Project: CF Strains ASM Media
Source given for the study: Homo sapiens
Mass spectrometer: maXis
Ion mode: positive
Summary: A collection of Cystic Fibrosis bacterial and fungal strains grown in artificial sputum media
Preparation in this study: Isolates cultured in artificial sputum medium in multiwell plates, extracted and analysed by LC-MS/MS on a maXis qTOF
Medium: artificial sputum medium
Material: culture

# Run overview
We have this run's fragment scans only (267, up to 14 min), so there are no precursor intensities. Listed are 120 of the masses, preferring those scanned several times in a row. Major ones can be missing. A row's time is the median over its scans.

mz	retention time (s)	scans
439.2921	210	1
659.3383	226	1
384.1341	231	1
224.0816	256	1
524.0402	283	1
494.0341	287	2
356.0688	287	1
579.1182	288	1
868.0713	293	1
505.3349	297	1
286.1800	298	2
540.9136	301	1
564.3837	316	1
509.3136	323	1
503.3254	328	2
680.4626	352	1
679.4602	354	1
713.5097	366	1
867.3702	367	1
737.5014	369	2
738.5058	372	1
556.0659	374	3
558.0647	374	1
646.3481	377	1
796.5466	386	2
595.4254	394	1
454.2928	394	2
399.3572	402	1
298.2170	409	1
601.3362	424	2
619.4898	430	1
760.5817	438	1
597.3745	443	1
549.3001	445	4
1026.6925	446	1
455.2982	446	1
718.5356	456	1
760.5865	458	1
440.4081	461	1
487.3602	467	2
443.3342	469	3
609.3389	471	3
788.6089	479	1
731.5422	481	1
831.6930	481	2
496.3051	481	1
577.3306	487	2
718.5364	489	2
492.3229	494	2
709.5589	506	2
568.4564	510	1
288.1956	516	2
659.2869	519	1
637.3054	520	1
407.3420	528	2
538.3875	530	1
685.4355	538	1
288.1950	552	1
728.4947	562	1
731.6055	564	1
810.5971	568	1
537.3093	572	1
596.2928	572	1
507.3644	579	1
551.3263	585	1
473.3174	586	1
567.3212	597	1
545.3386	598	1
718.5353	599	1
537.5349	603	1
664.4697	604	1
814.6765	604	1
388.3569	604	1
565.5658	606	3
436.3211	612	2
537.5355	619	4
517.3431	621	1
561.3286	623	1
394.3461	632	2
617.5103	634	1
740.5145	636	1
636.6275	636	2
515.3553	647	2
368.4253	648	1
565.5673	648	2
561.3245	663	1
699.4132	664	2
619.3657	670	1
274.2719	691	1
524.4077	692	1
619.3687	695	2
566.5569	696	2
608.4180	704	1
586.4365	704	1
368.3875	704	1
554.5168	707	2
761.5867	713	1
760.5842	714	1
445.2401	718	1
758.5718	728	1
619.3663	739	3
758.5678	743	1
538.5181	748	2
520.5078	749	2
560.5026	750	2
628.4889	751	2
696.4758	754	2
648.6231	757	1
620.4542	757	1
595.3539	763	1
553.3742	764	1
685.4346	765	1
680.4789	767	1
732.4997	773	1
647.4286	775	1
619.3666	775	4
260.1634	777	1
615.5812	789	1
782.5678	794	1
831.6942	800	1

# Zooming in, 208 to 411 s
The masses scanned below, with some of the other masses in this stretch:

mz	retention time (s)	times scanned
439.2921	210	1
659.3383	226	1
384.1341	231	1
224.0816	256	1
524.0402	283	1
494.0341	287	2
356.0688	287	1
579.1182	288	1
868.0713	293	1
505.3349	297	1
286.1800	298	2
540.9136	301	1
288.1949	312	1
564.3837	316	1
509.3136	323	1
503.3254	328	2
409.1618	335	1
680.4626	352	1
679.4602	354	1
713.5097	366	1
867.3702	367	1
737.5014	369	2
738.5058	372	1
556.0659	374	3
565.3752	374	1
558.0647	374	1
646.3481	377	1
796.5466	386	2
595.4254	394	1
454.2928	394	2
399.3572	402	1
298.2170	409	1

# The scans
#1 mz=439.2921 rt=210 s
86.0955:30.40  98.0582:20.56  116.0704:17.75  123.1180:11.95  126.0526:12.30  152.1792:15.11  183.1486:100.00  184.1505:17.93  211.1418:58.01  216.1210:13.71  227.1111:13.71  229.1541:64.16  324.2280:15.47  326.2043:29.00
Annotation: By mass alone: 123.1180 C9H15+, 116.0704 C5H10NO2+, 86.0955 C5H12N+.

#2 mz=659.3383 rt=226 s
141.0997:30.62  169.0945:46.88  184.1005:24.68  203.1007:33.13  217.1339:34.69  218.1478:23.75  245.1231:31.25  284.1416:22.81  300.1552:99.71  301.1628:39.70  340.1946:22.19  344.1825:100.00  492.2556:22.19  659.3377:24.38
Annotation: Ion C32H47N6O9+, likely [M+H]+ of C32H46N6O9; structure open. A better scan would help confirm this. Confidence 0.87.
Ranked candidates for C32H46N6O9 [M+H]+: CC(N)C(=O)N1CCCC1C(=O)NC(Cc1ccccc1)C(=O)N1CCCC1C(=O)NC(CCC(=O)O)C(=O)NC(C(=O)O)C(C)C (in silico) (0.19) | none of these (0.81)
Peak formulas, by exact mass: 217.1339 C13H17N2O+ | 245.1231 C9H17N4O4+ | 300.1552 C13H22N3O5+ | 340.1946 C14H30NO8+ | 344.1825 C15H26N3O6+ | 659.3377 C32H47N6O9+ (precursor)

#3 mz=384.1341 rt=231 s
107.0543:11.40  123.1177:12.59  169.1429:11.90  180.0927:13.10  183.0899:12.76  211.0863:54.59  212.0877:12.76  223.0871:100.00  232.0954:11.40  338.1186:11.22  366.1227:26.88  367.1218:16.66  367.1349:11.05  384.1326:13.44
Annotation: Tentative composition C23H18N3O3+. Confidence 0.57.
Peak formulas, by exact mass: 211.0863 C13H11N2O+ | 223.0871 C14H11N2O+ | 366.1227 C23H16N3O2+ loss of H2O | 384.1326 C23H18N3O3+ (precursor)

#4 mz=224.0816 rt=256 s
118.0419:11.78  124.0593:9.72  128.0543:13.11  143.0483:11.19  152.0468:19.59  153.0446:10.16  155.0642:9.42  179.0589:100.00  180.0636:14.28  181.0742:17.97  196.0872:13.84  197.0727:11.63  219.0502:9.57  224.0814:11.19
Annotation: Ion C13H10N3O+, likely [M+H]+ of C13H9N3O; structure open.

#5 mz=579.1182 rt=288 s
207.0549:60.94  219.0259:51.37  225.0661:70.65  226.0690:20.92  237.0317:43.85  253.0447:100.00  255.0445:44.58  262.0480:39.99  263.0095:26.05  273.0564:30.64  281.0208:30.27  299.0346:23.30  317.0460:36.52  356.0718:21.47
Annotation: Tentative composition C27H23N4O9S+. A better scan would help confirm this. Confidence 0.74.

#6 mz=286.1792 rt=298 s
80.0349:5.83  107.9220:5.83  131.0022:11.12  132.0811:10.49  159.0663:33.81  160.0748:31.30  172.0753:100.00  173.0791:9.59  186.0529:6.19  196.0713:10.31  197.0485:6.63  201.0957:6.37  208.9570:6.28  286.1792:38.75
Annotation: Ion C18H24NO2+, likely [M+H]+ of C18H23NO2; structure open. Confidence 0.88.
Ranked candidates for C18H23NO2 [M+H]+: CC(=O)CCCCCCCc1cc(=O)c2ccccc2[nH]1 (0.14) | CCCCCCC(=O)CCc1cc(=O)c2ccccc2[nH]1 (in silico) (0.03) | none of these (0.83)
Peak formulas, by exact mass: 132.0811 C9H10N+ | 160.0748 C10H10NO+ | 172.0753 C11H10NO+ | 286.1792 C18H24NO2+ (precursor)

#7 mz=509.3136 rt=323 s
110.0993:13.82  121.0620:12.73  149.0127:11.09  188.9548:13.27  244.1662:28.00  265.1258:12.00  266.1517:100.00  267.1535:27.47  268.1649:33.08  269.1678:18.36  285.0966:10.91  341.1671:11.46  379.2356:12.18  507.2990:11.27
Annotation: Tentative composition C32H42N2NaO2+. This ion alone may not settle the call.

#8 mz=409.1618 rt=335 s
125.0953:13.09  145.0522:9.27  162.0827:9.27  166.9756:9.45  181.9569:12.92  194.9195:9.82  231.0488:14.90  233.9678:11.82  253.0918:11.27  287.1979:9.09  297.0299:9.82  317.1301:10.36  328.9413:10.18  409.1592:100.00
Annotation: Tentative composition C22H26NaO6+. A better scan would help confirm this.

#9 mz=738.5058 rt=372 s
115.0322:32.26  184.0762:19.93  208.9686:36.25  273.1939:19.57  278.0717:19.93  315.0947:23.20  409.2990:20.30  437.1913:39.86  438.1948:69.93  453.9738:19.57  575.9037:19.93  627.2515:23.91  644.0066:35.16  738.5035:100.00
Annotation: Tentative composition C41H73NO8P+. A better scan would help confirm this.

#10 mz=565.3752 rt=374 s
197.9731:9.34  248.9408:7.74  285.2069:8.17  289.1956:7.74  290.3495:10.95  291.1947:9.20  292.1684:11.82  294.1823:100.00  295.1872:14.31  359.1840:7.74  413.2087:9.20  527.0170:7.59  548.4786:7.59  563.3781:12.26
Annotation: Tentative composition C36H50N2NaO2+. This ion alone may not settle the call. Confidence 0.83.
Peak formulas, by exact mass: 289.1956 C22H25+ | 294.1823 C18H25NNaO+

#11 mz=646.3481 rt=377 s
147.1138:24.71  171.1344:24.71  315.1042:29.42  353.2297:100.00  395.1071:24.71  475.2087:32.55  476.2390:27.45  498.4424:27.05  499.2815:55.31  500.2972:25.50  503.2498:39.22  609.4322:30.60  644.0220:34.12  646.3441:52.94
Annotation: Tentative composition C30H54NaO13+. What was isolated is the M+1 isotope of that ion.

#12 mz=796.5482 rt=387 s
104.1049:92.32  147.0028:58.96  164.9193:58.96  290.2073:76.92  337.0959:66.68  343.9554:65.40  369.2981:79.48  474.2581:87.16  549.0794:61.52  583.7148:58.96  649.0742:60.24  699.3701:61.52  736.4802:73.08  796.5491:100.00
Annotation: Tentative composition C44H79NO9P+.

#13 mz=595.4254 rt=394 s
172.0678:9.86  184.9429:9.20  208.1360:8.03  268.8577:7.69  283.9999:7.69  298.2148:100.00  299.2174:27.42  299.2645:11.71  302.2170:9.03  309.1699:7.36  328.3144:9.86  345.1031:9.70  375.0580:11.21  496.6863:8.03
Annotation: Tentative composition C40H55N2O2+. A better scan would help confirm this. Confidence 0.79.
Peak formulas, by exact mass: 298.2148 C20H28NO+

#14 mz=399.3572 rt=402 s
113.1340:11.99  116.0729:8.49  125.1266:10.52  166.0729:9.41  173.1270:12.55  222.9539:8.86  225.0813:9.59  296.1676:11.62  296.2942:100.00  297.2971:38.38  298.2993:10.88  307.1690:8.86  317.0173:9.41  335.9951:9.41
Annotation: Ion C23H47N2O3+, likely [M+H]+ of C23H46N2O3; structure open. Confidence 0.78.
Ranked candidates for C23H46N2O3 [M+H]+: pendecamaine, CCCCCCCCCCCCCCCC(=O)NCCC[N+](C)(C)CC(=O)[O-] (0.50) | none of these (0.50)
Peak formulas, by exact mass: 173.1270 C8H17N2O2+ | 296.2942 C19H38NO+

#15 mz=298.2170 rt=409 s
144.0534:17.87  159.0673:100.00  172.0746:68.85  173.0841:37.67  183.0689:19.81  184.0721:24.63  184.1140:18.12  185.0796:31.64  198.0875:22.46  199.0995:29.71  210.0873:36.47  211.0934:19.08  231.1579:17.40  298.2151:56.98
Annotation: The ion is C20H28NO+. Much of the strong signal is not assigned to this ion.

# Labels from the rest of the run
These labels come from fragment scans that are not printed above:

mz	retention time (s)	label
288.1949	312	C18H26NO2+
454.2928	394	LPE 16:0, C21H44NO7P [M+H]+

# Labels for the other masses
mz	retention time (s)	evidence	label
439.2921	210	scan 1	not assigned
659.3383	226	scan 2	probably C32H46N6O9 [M+H]+
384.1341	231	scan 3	tentatively C23H18N3O3+
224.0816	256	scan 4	probably C13H9N3O [M+H]+
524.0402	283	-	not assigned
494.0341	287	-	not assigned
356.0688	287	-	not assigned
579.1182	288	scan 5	tentatively C27H23N4O9S+
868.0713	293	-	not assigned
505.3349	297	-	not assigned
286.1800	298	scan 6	probably C18H23NO2 [M+H]+
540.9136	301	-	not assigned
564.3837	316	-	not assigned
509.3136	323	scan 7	tentatively C32H42N2NaO2+
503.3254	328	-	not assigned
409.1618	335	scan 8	tentatively C22H26NaO6+
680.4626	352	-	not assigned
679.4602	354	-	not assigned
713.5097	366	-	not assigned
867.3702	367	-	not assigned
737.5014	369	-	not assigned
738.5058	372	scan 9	tentatively C41H73NO8P+
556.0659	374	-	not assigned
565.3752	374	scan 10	tentatively C36H50N2NaO2+
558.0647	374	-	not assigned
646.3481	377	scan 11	perhaps an isotope peak of C30H54NaO13+
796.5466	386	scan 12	tentatively C44H79NO9P+
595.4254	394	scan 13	tentatively C40H55N2O2+
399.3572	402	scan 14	probably C23H46N2O3 [M+H]+
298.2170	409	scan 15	probably C20H28NO+ (the spectrum may be mixed)